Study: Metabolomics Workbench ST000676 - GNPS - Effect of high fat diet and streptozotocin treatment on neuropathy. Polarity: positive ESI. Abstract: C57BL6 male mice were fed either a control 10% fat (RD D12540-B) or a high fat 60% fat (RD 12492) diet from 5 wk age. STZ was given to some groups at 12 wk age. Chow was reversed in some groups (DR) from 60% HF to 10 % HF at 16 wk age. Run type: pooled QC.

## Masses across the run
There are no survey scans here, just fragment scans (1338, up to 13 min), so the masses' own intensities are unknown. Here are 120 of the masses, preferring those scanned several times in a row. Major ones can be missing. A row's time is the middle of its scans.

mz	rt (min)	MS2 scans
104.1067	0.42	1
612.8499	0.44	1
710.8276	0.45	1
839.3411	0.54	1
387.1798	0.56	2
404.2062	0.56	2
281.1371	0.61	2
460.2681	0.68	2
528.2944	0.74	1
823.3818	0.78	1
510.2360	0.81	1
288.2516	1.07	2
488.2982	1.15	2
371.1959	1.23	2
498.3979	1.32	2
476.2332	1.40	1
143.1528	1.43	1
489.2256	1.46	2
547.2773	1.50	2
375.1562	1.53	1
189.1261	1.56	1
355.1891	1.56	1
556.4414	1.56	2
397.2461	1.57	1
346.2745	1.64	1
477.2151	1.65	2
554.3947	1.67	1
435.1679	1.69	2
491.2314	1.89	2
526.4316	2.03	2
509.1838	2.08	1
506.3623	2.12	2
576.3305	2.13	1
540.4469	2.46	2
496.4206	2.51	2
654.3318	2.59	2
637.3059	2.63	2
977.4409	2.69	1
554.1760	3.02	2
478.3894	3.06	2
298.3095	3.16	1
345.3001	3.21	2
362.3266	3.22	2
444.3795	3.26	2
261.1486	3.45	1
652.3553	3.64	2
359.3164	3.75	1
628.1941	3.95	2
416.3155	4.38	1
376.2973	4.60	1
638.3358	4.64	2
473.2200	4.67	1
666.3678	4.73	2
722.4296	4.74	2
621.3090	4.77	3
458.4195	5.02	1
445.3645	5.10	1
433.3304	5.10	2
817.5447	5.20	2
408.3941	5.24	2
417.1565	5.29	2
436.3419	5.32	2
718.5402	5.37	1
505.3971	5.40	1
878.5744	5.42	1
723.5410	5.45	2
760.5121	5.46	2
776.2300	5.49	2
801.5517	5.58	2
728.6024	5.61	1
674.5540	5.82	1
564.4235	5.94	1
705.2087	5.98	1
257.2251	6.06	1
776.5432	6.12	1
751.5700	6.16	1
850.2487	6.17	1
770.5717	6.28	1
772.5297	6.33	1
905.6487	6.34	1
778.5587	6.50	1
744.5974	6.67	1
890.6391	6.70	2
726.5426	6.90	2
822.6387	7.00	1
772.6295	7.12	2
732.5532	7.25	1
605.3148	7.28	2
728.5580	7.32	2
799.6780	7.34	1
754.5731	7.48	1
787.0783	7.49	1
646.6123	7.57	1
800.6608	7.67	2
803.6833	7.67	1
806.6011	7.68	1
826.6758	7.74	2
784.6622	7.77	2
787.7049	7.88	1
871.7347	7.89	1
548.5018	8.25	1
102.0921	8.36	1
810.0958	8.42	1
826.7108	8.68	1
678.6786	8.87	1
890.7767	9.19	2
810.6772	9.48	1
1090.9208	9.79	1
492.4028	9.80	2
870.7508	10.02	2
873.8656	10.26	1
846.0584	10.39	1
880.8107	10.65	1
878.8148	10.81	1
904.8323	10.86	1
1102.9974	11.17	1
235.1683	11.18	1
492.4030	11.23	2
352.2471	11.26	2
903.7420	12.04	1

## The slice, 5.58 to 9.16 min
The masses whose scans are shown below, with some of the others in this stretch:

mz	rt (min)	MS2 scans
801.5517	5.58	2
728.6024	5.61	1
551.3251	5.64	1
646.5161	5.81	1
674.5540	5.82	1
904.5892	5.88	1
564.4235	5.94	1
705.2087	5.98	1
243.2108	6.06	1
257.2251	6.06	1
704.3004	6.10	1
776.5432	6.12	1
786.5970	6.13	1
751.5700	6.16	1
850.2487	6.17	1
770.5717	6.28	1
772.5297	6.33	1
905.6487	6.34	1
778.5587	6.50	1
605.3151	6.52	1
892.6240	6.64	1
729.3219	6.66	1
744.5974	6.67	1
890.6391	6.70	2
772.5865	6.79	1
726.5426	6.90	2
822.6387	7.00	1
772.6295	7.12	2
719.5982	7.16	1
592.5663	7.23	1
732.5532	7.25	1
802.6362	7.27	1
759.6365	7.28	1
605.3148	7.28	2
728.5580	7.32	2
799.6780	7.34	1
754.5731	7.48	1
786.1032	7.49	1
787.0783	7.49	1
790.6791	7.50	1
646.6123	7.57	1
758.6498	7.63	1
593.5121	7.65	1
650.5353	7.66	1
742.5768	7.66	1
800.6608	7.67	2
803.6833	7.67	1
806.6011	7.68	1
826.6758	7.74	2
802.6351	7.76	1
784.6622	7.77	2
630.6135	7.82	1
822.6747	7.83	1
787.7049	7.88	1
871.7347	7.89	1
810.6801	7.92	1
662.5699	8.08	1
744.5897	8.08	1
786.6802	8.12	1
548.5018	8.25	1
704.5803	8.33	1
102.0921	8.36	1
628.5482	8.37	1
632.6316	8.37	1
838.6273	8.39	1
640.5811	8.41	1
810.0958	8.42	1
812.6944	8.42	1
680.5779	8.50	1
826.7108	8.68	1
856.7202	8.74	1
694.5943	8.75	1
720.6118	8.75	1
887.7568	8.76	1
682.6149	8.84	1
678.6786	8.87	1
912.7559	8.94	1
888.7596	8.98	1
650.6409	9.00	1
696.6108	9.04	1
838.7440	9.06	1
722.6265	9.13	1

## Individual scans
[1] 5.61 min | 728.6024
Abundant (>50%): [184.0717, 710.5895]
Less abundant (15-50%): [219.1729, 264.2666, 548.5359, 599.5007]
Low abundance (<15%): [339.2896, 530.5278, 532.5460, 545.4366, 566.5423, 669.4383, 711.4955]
Neutral losses: H2O to 710.5895, C6H12O6 to 548.5359. No formula scored well. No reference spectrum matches.

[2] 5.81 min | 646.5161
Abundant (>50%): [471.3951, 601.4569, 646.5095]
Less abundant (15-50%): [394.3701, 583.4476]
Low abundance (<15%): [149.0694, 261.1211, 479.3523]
Neutral losses: C2H7N to 601.4569. Candidate ion formulas, none certain: C36H73NO6P+, score 0.68. The first would be C36H72NO6P as [M+H]+. If C36H73NO6P+: peaks explained: 601.4569 C34H66O6P+, 583.4476 C34H64O5P+, 471.3951 C28H56O3P+. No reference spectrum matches.

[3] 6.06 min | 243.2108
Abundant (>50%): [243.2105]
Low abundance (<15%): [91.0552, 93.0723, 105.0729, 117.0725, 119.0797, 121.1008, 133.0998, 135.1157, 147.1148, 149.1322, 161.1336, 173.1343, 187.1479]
Ion formula probably C18H27+. A better scan would help confirm this.

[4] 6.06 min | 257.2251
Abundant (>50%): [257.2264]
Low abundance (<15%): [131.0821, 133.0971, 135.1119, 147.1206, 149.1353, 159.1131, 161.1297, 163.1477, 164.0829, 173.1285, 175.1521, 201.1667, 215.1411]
Ion formula probably C19H29+. A better scan would help confirm this.

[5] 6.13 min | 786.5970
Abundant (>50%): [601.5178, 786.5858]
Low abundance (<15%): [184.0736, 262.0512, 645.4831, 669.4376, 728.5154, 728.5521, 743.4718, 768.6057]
Ion formula probably C44H85NO8P+. Confidence 0.74. Likely class: Glycerophospholipids.
Fragment ions:
  184.0736: C5H15NO4P+
  601.5178: C39H69O4+
  645.4831: C36H70O7P+

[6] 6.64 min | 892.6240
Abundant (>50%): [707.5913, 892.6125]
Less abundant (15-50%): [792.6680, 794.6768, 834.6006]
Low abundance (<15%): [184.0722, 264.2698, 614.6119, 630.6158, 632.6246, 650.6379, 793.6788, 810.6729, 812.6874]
Ion formula probably C49H92KNO8P+. Another ion of the same compound would help confirm this.

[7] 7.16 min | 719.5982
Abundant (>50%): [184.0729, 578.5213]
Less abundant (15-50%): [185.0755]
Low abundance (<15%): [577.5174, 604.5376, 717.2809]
Ion formula C40H84N2O6P+; adduct and structure open.

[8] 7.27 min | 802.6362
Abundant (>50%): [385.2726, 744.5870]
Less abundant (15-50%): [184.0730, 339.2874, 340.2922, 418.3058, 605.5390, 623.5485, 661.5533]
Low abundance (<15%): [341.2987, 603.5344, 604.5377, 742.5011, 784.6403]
Tentatively the lipid PC 37:1 (C45H88NO8P, [M+H]+). A better scan would help confirm this. Confidence 0.55.
Fragment ions:
  184.0730: C5H15NO4P+
  339.2874: C21H39O3+
  418.3058: C22H45NO4P+
  603.5344: C39H71O4+
  604.5377: C35H75NO4P+
  623.5485: C39H76O3P+
  661.5533: C38H78O6P+
  744.5870: C42H83NO7P+ (C3H6O lost)

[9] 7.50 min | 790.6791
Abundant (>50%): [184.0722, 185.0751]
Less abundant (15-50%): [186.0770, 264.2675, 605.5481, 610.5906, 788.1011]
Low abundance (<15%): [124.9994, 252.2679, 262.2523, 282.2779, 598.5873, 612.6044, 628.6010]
Probably SM 39:1;O2, C44H89N2O6P, as [M+NH4]+. Another ion of the same compound would help confirm this. Confidence 0.72.
Fragment ions:
  124.9994: C2H6O4P+
  262.2523: C18H32N+
  264.2675: C18H34N+

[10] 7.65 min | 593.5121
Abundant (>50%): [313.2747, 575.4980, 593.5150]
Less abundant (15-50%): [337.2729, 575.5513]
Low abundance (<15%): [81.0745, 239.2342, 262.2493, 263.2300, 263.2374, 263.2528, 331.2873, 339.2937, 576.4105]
Ion formula probably C37H69O5+. A better scan would help confirm this.

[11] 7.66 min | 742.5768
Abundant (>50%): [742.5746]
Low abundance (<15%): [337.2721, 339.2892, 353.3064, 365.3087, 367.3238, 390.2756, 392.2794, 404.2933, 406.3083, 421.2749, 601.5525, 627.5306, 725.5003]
Ion formula C42H81NO7P+; adduct and structure open. Confidence 0.98. Likely class: Glycerophospholipids.
Fragment ions:
  337.2721: C21H37O3+
  339.2892: C21H39O3+
  365.3087: C26H39N+•
  367.3238: C26H41N+•
  390.2756: C20H41NO4P+
  601.5525: C40H73O3+
  627.5306: C41H71O4+
  742.5746: C42H81NO7P+ precursor

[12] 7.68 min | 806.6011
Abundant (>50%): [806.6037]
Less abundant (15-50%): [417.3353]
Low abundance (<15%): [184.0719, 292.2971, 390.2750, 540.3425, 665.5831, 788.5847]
Ion formula C47H85NO7P+; adduct and structure open. Confidence 0.99. Likely class: Glycerophospholipids.
Fragment ions:
  184.0719: C5H15NO4P+
  390.2750: C20H41NO4P+
  417.3353: C27H45O3+
  540.3425: C29H51NO6P+
  806.6037: C47H85NO7P+ precursor

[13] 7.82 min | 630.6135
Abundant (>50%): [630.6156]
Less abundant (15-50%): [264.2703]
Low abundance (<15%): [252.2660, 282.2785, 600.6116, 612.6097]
Lipid: Cer 18:1;O2/24:1 (C42H81NO3, [M+H-H2O]+).
Fragment ions:
  282.2785: C18H36NO+
  612.6097: C42H78NO+ (H2O lost)
  630.6156: C42H80NO2+ precursor

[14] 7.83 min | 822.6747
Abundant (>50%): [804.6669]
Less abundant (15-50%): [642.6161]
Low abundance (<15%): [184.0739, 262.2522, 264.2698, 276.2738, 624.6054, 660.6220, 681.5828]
Likely formula C49H91NO8 ([M+H]+, ion C49H92NO8+). Confidence 0.99. Likely class: Sphingolipids.
Fragment ions:
  262.2522: C18H32N+
  624.6054: C43H78NO+
  642.6161: C43H80NO2+
  804.6669: C49H90NO7+ (H2O lost)

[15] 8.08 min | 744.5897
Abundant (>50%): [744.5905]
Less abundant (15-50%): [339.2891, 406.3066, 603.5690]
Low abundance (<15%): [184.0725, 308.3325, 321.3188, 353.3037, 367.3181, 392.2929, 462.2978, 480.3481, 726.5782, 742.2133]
Ion formula C42H83NO7P+; adduct and structure open. Confidence 0.99. Likely class: Glycerophospholipids.
Fragment ions:
  184.0725: C5H15NO4P+
  339.2891: C21H39O3+
  353.3037: C22H41O3+
  406.3066: C21H45NO4P+
  462.2978: C23H45NO6P+
  603.5690: C40H75O3+
  726.5782: C42H81NO6P+ (H2O lost)
  744.5905: C42H83NO7P+ precursor

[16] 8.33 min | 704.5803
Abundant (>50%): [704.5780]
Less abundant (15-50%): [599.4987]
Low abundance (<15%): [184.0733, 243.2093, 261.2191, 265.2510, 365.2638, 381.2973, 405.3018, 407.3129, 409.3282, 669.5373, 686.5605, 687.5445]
Ion formula C43H78NO6+; adduct and structure open. Confidence 0.99. Likely class: Glycerolipids.
Fragment ions:
  261.2191: C18H29O+
  265.2510: C18H33O+
  407.3129: C25H43O4+
  409.3282: C25H45O4+
  599.4987: C39H67O4+
  704.5780: C43H78NO6+ precursor

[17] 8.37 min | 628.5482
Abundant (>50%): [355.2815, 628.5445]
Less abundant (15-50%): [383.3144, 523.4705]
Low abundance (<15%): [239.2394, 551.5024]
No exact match. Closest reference: TG 38:0 ([M+NH4]+ 684.6137), shifted by -56.0626 (-C4H8). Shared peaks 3, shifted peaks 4. That gives C37H70O6 ([M+NH4]+). The scaffold is a hypothesis.
Fragment ions:
  355.2815: C21H39O4+
  383.3144: C23H43O4+
  523.4705: C33H63O4+
  551.5024: C35H67O4+ (C2H7NO2 lost)
  628.5445: C37H74NO6+ precursor

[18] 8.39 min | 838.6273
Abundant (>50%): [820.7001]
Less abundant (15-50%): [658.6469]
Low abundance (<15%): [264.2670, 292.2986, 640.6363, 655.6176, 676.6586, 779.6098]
Ion formula C48H89NO8P+; adduct and structure open.

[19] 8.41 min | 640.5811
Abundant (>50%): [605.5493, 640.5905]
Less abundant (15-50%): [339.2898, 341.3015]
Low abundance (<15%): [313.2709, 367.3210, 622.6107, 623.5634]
Likely formula C39H74O5 ([M+NH4]+, ion C39H78NO5+). Confidence 1.00.
Fragment ions:
  339.2898: C21H39O3+
  605.5493: C39H73O4+ (H2O + NH3 lost)
  623.5634: C39H75O5+ (NH3 lost)
  640.5905: C39H78NO5+ precursor

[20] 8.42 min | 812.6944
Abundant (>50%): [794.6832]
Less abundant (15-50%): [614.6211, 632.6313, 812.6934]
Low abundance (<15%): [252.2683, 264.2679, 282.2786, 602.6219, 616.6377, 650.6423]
Ion formula C48H94NO8+; adduct and structure open. Confidence 1.00. Likely class: Sphingolipids.
Fragment ions:
  264.2679: C18H34N+
  602.6219: C41H80NO+
  614.6211: C42H80NO+
  616.6377: C42H82NO+
  632.6313: C42H82NO2+
  650.6423: C42H84NO3+
  794.6832: C48H92NO7+ (H2O lost)
  812.6934: C48H94NO8+ precursor

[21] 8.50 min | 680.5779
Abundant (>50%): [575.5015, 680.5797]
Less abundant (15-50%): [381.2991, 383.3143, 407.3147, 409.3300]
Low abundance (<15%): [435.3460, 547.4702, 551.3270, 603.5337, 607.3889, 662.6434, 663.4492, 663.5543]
[M+NH4]+ of TG 38:2, C41H74O6 (rule-based lipid annotation).
Fragment ions:
  381.2991: C23H41O4+
  383.3143: C23H43O4+
  407.3147: C25H43O4+
  409.3300: C25H45O4+
  435.3460: C27H47O4+
  547.4702: C35H63O4+
  575.5015: C37H67O4+
  603.5337: C39H71O4+ (C2H7NO2 lost)
  663.5543: C41H75O6+ (NH3 lost)
  680.5797: C41H78NO6+ precursor

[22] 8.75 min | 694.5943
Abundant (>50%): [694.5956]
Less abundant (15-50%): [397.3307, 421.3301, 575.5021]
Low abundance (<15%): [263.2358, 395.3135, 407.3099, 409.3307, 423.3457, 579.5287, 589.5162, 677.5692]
Likely formula C42H76O6 ([M+NH4]+, ion C42H80NO6+). Confidence 0.97. Likely class: Glycerolipids.
Fragment ions:
  263.2358: C18H31O+
  395.3135: C24H43O4+
  397.3307: C24H45O4+
  421.3301: C26H45O4+
  423.3457: C26H47O4+
  575.5021: C37H67O4+
  589.5162: C38H69O4+
  694.5956: C42H80NO6+ precursor

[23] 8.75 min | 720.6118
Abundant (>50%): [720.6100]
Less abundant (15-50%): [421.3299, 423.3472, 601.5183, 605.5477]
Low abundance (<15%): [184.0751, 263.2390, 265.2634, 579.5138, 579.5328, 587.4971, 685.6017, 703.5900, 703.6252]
Lipid: TG 41:3 (C44H78O6, [M+NH4]+).
Fragment ions:
  421.3299: C26H45O4+
  423.3472: C26H47O4+
  601.5183: C39H69O4+
  605.5477: C39H73O4+
  703.5900: C44H79O6+ (NH3 lost)
  720.6100: C44H82NO6+ precursor

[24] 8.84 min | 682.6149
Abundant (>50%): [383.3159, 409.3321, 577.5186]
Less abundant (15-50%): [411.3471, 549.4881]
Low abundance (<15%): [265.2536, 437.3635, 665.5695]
Candidate ion formulas, none certain: C45H80NO3+, score 0.12. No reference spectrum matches.

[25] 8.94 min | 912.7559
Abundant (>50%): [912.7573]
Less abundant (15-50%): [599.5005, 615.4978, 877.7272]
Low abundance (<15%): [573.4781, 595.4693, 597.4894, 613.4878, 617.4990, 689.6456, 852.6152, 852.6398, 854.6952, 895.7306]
Ion formula probably C57H102NO7+.
Fragment ions:
  595.4693: C39H63O4+
  597.4894: C39H65O4+
  599.5005: C39H67O4+
  615.4978: C39H67O5+
  854.6952: C54H94O7+•
  877.7272: C57H97O6+ (H2O + NH3 lost)
  895.7306: C57H99O7+ (NH3 lost)
  912.7573: C57H102NO7+ precursor

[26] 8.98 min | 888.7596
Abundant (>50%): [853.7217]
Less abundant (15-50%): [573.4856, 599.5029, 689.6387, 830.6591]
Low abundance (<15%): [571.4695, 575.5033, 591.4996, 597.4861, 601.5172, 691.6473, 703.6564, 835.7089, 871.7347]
Likely formula C55H98O7 ([M+NH4]+, ion C55H102NO7+). Confidence 0.90. Likely class: Glycerolipids.
Fragment ions:
  571.4695: C37H63O4+
  573.4856: C37H65O4+
  575.5033: C37H67O4+
  599.5029: C39H67O4+
  601.5172: C39H69O4+
  689.6387: C45H85O4+
  703.6564: C46H87O4+
  853.7217: C55H97O6+ (H2O + NH3 lost)
  871.7347: C55H99O7+ (NH3 lost)

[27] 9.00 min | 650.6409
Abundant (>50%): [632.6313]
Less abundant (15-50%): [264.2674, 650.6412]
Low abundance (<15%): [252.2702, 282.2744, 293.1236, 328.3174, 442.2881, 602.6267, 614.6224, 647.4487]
Likely formula C42H83NO3 ([M+H]+, ion C42H84NO3+). Confidence 0.98.
Fragment ions:
  264.2674: C18H34N+
  614.6224: C42H80NO+ (2 H2O lost)
  632.6313: C42H82NO2+ (H2O lost)
  650.6412: C42H84NO3+ precursor

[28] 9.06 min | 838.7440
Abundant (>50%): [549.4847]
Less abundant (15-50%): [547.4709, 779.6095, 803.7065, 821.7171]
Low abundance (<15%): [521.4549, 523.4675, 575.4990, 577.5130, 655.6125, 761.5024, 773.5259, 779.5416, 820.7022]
Ion formula probably C51H100NO7+.
Fragment ions:
  521.4549: C33H61O4+
  523.4675: C33H63O4+
  549.4847: C35H65O4+
  803.7065: C51H95O6+ (H2O + NH3 lost)
  821.7171: C51H97O7+ (NH3 lost)

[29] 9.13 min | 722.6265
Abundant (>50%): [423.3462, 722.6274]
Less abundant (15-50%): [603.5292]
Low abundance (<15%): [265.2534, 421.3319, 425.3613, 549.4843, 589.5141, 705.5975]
Likely formula C44H80O6 ([M+NH4]+, ion C44H84NO6+). Confidence 0.99. Likely class: Glycerolipids.
Fragment ions:
  421.3319: C26H45O4+
  423.3462: C26H47O4+
  425.3613: C26H49O4+
  549.4843: C35H65O4+
  722.6274: C44H84NO6+ precursor

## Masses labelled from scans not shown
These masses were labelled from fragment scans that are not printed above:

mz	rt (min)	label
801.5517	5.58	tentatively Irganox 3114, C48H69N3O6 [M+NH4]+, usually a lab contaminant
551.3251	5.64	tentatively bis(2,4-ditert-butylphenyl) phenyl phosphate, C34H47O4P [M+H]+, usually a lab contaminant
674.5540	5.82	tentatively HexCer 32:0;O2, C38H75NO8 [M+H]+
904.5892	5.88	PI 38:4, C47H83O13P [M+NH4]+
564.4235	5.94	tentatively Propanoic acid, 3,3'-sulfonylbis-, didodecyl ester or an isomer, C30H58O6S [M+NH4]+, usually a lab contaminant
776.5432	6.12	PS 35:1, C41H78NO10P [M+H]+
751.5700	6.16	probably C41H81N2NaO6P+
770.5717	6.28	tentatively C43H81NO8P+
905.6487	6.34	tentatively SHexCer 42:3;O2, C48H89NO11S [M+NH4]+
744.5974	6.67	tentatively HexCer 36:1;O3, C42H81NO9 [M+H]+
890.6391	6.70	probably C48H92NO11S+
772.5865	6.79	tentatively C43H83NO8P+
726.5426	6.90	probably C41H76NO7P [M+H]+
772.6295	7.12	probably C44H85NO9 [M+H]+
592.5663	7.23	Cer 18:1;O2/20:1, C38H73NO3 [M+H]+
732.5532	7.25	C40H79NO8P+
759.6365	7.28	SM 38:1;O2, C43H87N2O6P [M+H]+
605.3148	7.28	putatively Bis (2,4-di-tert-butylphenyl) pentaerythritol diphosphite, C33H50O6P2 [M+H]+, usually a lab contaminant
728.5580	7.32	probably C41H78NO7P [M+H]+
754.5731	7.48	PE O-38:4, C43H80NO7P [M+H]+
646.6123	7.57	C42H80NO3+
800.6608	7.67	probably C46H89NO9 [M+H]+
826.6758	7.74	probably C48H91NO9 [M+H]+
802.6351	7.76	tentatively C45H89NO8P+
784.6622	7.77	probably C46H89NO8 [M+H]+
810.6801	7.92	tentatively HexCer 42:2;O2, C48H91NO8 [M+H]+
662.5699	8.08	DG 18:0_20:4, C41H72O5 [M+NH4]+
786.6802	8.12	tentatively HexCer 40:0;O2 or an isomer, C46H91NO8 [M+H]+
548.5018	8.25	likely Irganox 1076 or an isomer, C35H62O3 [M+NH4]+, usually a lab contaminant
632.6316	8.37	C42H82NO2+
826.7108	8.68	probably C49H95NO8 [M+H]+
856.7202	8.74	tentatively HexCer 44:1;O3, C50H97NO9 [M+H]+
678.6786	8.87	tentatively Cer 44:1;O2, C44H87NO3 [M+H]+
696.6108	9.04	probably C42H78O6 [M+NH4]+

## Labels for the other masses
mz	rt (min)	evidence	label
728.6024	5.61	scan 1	no label
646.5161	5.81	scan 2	no label
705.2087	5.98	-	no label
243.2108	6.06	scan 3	tentatively C18H27+
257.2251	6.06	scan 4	tentatively C19H29+
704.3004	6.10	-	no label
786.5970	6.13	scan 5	tentatively C44H85NO8P+
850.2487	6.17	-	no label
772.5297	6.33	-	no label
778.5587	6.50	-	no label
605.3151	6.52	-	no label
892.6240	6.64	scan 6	tentatively C49H92KNO8P+
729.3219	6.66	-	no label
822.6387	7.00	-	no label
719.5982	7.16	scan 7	probably C40H84N2O6P+
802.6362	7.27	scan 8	tentatively PC 37:1, C45H88NO8P [M+H]+
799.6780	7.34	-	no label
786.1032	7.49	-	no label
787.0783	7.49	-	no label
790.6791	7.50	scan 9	likely SM 39:1;O2, C44H89N2O6P [M+NH4]+
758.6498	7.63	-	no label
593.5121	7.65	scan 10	tentatively C37H69O5+
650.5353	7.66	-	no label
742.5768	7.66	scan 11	C42H81NO7P+
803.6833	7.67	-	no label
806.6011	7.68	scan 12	C47H85NO7P+
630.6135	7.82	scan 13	Cer 18:1;O2/24:1, C42H81NO3 [M+H-H2O]+
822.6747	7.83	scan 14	probably C49H91NO8 [M+H]+
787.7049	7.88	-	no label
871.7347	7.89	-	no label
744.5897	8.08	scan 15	C42H83NO7P+
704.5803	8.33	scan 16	C43H78NO6+
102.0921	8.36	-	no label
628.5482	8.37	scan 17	probably C37H70O6 [M+NH4]+
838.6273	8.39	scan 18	probably C48H89NO8P+
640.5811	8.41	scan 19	probably C39H74O5 [M+NH4]+
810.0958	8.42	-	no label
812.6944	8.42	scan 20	C48H94NO8+
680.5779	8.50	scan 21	TG 38:2, C41H74O6 [M+NH4]+
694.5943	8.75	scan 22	probably C42H76O6 [M+NH4]+
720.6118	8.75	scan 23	TG 41:3, C44H78O6 [M+NH4]+
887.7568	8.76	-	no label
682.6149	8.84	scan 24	no label
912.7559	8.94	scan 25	tentatively C57H102NO7+
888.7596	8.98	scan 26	probably C55H98O7 [M+NH4]+
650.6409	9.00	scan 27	probably C42H83NO3 [M+H]+
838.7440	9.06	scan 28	tentatively C51H100NO7+
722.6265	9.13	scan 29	probably C44H80O6 [M+NH4]+